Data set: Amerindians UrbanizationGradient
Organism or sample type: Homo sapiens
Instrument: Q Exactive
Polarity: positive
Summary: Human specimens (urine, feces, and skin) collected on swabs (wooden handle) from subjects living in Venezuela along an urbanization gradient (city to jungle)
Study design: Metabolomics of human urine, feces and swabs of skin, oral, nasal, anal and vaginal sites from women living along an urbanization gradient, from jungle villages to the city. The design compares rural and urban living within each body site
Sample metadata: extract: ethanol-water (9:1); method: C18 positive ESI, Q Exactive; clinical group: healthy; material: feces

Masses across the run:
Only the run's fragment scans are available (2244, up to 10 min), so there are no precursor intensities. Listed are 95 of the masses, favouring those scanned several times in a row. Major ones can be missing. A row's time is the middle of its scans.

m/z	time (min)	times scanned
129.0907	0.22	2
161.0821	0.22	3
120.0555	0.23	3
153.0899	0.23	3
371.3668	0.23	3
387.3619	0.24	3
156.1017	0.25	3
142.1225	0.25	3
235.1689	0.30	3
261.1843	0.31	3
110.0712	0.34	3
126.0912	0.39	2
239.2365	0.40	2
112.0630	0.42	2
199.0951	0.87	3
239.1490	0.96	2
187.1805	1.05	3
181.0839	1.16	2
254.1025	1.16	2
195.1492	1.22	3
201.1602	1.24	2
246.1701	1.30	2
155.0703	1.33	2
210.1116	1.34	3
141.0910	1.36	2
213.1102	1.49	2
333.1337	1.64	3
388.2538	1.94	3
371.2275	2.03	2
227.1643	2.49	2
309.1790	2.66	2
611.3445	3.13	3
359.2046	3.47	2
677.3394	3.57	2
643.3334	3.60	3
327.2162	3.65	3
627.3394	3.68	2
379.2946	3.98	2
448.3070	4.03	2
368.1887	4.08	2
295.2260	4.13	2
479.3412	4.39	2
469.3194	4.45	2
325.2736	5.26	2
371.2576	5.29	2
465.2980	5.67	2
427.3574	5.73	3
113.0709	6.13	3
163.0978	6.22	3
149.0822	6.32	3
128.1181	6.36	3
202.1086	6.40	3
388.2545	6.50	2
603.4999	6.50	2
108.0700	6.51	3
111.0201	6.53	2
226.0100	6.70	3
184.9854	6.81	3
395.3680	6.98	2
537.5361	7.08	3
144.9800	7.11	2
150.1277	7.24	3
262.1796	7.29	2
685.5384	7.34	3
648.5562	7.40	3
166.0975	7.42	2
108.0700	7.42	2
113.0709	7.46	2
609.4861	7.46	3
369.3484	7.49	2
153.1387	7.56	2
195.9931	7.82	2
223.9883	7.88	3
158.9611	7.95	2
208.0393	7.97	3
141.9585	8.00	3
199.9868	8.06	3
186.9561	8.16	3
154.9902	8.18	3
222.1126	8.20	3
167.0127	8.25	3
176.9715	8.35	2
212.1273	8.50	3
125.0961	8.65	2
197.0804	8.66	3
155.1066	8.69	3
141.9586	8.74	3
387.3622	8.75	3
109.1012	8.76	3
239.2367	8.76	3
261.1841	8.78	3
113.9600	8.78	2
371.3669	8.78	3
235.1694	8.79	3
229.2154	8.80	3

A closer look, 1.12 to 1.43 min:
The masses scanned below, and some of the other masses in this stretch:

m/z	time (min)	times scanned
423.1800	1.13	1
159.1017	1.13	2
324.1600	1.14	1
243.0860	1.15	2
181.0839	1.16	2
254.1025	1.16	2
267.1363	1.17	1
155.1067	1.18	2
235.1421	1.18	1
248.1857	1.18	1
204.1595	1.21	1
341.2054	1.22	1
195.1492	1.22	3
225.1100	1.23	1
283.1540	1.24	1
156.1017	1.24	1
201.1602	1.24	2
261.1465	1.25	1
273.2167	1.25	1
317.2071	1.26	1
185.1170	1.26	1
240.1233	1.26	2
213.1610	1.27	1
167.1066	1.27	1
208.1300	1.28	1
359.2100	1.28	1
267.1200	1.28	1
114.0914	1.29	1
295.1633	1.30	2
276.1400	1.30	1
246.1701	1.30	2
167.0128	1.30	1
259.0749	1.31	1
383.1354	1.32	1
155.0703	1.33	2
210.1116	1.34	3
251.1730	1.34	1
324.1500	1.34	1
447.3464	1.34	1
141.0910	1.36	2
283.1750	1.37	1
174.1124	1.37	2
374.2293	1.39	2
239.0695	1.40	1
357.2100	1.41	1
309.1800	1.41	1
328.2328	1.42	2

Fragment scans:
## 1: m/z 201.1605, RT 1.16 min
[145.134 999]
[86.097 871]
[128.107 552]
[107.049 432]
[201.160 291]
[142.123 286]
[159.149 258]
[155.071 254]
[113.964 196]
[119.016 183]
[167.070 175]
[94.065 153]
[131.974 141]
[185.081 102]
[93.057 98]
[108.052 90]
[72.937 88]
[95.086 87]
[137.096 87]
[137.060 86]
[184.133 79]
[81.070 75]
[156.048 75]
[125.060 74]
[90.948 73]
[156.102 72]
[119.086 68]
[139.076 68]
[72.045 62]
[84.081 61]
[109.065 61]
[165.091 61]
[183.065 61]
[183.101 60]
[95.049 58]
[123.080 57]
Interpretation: Likely formula C10H20N2O2 ([M+H]+, ion C10H21N2O2+). (p = 0.99). Likely class: Carboxylic acids and derivatives.
Possible structures for C10H20N2O2 [M+H]+ (probability): CCC(=O)NCCCCCNC(C)=O (in silico) 0.20 | not listed 0.80

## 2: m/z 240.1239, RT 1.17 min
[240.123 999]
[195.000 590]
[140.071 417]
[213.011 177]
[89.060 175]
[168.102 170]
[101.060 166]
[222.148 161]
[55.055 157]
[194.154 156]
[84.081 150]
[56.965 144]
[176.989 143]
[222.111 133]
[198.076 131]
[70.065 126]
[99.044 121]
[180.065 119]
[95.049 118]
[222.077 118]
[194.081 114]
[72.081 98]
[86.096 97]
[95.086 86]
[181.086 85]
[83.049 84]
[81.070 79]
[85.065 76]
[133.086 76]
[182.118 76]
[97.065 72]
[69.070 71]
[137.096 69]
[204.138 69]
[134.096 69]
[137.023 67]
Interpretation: Losses from the precursor: C2H6O to 194.081. Tentative composition C12H18NO4+. A better scan would help confirm this. (p = 0.83)

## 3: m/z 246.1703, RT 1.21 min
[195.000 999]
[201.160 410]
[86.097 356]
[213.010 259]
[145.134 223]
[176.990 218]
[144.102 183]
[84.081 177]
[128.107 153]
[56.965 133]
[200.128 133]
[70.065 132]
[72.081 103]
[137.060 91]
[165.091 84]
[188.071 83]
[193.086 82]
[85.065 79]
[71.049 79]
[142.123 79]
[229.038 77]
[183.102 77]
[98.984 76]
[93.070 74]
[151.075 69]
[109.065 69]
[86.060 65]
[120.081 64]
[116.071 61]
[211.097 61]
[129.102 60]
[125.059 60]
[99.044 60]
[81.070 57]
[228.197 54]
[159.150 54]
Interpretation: Losses from the precursor: C2H6O to 200.128. Tentative composition C12H24NO4+. A better scan would help confirm this. Some main peaks are unassigned, so the spectrum may be mixed.

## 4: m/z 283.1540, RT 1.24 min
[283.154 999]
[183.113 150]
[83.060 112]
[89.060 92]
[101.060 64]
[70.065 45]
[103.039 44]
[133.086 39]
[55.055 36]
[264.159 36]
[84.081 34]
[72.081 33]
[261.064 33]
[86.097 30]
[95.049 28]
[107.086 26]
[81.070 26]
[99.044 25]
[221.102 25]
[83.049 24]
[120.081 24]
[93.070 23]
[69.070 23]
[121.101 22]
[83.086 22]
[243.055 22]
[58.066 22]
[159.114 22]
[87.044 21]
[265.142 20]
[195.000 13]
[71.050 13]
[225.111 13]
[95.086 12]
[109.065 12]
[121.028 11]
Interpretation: Fragments with one fitting formula: 103.039 C4H7O3+, 89.060 C4H9O2+, 83.060 C4H7N2+, 70.065 C4H8N+, 55.055 C4H7+. Possible markers: 89.060 (polyethylene glycol unit), 70.065 (proline immonium).

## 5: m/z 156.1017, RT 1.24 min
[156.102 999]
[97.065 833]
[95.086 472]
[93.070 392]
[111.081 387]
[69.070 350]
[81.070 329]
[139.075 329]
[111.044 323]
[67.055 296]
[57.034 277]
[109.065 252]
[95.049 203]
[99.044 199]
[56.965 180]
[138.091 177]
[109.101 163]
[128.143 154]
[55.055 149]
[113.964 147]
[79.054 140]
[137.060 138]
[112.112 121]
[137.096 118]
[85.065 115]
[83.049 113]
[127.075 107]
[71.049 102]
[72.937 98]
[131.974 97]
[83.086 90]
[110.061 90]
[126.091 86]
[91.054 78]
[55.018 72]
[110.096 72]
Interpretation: The ion is C8H14NO2+. (p = 0.99)

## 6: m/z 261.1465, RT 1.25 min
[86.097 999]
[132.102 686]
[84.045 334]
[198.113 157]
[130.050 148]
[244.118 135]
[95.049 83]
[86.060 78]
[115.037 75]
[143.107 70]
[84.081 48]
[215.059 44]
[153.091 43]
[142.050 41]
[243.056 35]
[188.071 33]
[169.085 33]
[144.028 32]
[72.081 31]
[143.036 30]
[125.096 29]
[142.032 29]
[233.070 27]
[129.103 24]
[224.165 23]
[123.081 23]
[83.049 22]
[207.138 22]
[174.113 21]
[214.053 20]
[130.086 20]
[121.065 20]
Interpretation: Tentatively gamma-Glutamylleucine, CC(C)CC(NC(=O)CCC(N)C(=O)O)C(=O)O or a related isomer (C11H20N2O5, [M+H]+). (p = 0.52) Likely class: Carboxylic acids and derivatives.

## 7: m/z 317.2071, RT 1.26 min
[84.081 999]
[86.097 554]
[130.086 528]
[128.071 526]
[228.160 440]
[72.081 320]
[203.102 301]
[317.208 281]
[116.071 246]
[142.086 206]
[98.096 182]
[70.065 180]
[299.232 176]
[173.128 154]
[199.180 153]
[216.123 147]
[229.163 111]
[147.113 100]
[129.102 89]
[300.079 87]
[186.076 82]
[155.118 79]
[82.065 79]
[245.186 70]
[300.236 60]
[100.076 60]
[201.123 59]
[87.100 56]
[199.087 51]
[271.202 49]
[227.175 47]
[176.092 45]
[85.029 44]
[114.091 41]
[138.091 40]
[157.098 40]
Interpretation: Likely formula C15H28N2O5 ([M+H]+, ion C15H29N2O5+). A better scan would help confirm this. (p = 0.70)

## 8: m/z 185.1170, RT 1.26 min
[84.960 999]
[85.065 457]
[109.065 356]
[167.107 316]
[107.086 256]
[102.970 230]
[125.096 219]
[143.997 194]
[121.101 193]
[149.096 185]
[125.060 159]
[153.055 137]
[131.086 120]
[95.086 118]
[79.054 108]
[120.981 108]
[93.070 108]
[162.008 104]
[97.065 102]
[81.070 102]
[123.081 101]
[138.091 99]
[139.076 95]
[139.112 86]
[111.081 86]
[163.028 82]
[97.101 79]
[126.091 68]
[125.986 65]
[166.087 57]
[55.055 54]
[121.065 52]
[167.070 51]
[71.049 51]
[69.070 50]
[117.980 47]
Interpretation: Losses from the precursor: H2O to 167.107, 2 H2O to 149.096, 3 H2O to 131.086, C2H4O2 to 125.096. Likely formula C10H16O3 ([M+H]+, ion C10H17O3+). (p = 0.85)

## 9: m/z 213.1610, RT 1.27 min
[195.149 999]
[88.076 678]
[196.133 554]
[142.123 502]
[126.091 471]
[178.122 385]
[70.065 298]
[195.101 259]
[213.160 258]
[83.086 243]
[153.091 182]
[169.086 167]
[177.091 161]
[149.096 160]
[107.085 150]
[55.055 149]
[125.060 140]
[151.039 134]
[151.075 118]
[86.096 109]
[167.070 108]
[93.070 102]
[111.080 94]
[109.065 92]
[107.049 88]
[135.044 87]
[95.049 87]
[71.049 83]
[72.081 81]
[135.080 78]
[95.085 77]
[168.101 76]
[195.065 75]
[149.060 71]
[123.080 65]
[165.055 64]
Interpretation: Tentative composition C11H21N2O2+. This ion alone may not settle the call. (p = 0.66)

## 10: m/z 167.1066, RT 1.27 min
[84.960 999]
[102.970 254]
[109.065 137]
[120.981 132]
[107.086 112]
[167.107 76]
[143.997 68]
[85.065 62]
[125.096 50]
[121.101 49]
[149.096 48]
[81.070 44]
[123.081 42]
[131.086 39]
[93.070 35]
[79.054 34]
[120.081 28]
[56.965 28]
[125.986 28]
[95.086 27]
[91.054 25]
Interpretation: Elutes with scan 8, and the two masses fit one molecule, C10H16O3, as [M+H]+ there and [M+H-H2O]+ here. That would make the ion C10H15O2+.

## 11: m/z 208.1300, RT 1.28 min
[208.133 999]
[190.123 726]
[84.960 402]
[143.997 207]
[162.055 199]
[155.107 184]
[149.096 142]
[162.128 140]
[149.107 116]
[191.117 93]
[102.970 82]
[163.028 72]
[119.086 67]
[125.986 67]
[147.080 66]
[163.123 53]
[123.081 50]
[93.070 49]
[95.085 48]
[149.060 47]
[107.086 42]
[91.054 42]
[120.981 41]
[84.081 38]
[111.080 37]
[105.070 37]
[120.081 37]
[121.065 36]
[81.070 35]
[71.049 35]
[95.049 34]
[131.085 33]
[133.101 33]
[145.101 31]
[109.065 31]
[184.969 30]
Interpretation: Fragments with one fitting formula: 163.123 C10H15N2+, 149.107 C9H13N2+, 95.085 C7H11+, 84.081 C5H10N+.

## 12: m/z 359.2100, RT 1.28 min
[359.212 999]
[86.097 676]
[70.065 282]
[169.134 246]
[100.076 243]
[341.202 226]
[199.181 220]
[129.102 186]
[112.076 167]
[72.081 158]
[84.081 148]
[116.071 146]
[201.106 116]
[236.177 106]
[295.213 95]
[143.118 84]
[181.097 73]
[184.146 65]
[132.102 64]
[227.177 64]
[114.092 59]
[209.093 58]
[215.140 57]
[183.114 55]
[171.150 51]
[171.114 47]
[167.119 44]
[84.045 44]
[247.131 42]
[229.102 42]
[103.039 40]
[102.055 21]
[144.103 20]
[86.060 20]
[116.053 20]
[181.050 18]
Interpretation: Tentative composition C16H31N4O3S+. (p = 0.64)

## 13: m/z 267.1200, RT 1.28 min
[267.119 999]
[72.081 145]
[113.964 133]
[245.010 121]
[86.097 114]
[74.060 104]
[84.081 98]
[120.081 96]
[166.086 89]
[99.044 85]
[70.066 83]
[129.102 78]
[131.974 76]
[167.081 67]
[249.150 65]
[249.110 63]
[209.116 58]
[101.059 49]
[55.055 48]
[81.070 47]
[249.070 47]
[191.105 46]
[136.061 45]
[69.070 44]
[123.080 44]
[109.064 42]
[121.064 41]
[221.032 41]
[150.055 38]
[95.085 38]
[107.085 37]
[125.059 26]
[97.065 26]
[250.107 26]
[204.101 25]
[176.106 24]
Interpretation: Losses from the precursor: H2O to 249.110. Fragments with one fitting formula: 120.081 C8H10N+, 86.097 C5H12N+, 84.081 C5H10N+, 74.060 C3H8NO+, 72.081 C4H10N+. Possible markers: 120.081 (phenylalanine immonium), 86.097 (leucine or isoleucine immonium), 84.081 (lysine or pipecolate immonium).

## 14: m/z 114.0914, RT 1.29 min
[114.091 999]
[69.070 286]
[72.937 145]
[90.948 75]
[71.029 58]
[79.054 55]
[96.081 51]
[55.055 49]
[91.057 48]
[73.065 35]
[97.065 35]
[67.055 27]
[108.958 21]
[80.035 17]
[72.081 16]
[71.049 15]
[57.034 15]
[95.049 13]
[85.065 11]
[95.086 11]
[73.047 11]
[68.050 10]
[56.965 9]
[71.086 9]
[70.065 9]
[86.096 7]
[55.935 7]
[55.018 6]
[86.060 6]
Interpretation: The ion is C6H12NO+. (p = 1.00).
Possible structures (probability): Caprolactam, OC1=NCCCCC1 as [M+H]+ 0.24 | Aminocaproic acid, NCCCCCC(=O)O as [M+H-H2O]+ 0.10 | not listed 0.66

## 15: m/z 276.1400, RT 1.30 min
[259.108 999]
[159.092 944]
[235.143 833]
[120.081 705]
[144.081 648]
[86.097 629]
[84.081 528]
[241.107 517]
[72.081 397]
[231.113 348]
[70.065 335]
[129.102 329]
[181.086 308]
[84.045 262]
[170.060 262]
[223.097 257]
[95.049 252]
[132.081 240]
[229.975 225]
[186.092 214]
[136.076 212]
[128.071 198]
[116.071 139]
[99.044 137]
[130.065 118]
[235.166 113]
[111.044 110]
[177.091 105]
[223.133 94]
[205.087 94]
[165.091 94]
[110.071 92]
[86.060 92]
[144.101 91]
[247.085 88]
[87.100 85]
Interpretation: Fragments with one fitting formula: 144.081 C10H10N+, 120.081 C8H10N+, 86.097 C5H12N+, 84.081 C5H10N+, 72.081 C4H10N+. Possible markers: 120.081 (phenylalanine immonium), 86.097 (leucine or isoleucine immonium), 84.081 (lysine or pipecolate immonium).

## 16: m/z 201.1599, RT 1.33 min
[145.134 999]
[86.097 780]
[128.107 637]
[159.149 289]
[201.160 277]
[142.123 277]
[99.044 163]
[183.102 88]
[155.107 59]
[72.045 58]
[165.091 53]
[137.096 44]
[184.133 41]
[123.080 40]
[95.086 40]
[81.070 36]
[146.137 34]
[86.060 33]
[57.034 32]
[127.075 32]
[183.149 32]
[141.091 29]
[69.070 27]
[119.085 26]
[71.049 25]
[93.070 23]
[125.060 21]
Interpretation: Level 2: C10H20N2O2 | [M+H]+ | CCC(=O)NCCCCCNC(C)=O Stereochemistry is not determined.

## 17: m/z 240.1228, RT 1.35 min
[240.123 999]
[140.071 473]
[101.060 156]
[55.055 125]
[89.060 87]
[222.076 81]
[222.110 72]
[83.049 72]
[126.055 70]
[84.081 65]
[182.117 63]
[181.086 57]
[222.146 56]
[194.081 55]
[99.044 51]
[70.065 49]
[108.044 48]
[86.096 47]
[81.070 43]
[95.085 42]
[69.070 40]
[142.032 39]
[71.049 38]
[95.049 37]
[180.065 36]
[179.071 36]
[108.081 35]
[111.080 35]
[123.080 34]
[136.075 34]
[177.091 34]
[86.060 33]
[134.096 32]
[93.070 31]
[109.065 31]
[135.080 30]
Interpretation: Losses from the precursor: C2H6O to 194.081. Likely formula C12H17NO4 ([M+H]+, ion C12H18NO4+). (p = 0.83)

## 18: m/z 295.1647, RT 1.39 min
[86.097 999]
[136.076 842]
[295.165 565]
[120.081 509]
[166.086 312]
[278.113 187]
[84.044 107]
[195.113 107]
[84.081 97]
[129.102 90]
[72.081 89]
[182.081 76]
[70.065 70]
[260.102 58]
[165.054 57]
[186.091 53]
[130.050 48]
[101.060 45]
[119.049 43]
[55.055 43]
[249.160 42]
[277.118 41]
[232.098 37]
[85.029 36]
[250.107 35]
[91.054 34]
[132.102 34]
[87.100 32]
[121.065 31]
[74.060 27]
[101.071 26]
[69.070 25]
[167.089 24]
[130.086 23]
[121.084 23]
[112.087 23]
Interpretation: C15H22N2O4, [M+H]+: H-Tyr-Leu-OH or an isomer (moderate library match). CC(C)CC(NC(=O)C(N)Cc1ccc(O)cc1)C(=O)O. (Organic acids and derivatives / Carboxylic acids and derivatives)

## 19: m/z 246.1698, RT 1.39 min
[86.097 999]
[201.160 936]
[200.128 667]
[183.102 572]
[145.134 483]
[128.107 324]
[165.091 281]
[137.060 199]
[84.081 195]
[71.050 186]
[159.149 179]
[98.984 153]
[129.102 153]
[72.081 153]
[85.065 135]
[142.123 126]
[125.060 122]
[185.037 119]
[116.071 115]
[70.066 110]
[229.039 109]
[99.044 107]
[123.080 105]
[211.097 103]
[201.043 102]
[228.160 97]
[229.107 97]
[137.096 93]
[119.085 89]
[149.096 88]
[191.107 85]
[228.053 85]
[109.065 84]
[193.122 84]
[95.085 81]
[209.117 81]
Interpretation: Losses from the precursor: C2H6O to 200.128. Tentative composition C12H24NO4+. (p = 0.85)

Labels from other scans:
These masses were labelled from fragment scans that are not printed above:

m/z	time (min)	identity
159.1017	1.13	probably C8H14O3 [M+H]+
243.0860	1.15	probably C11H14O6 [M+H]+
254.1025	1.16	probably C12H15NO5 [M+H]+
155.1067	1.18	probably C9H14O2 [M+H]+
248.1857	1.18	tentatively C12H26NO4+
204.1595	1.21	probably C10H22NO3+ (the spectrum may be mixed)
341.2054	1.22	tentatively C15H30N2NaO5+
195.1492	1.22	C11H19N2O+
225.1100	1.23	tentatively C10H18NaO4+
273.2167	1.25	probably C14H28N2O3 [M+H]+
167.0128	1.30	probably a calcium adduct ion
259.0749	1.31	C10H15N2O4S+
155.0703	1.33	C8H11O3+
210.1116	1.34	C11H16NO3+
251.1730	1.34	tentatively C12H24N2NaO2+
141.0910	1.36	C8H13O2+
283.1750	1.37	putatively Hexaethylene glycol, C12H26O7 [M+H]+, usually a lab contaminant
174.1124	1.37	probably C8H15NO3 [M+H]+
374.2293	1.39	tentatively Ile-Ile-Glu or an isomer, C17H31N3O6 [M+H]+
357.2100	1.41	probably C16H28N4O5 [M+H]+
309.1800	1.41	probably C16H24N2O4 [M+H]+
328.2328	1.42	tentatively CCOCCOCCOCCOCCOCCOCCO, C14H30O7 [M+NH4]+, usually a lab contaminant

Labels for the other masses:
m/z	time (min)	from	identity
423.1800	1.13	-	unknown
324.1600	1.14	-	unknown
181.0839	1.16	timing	probably [M+Na]+ of the molecule that gives 159.1017 (C8H14O3)
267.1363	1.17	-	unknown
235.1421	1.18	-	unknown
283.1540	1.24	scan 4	unknown
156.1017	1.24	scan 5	C8H14NO2+
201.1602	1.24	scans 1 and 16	putatively CCC(=O)NCCCCCNC(C)=O, C10H20N2O2 [M+H]+
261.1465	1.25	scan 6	tentatively gamma-Glutamylleucine or an isomer, C11H20N2O5 [M+H]+
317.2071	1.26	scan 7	probably C15H28N2O5 [M+H]+
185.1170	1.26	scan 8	probably C10H16O3 [M+H]+
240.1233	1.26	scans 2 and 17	probably C12H17NO4 [M+H]+
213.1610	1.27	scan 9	tentatively C11H21N2O2+
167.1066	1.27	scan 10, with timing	probably [M+H-H2O]+ of the molecule that gives 185.1170 (C10H16O3)
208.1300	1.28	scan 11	unknown
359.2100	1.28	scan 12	tentatively C16H31N4O3S+
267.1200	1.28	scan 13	unknown
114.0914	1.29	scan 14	C6H12NO+
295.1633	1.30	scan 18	tentatively H-Tyr-Leu-OH or an isomer, C15H22N2O4 [M+H]+
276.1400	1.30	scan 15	unknown
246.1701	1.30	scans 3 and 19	tentatively C12H24NO4+ (the spectrum may be mixed)
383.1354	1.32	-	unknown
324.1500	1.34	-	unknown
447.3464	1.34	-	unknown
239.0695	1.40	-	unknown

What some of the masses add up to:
- At 1.13 min, 2 masses probably come from one molecule, C8H14O3: 159.1017 [M+H]+ and 181.0839 [M+Na]+.
- At 1.26 min, 2 masses probably come from one molecule, C10H16O3: 185.1170 [M+H]+ and 167.1066 [M+H-H2O]+.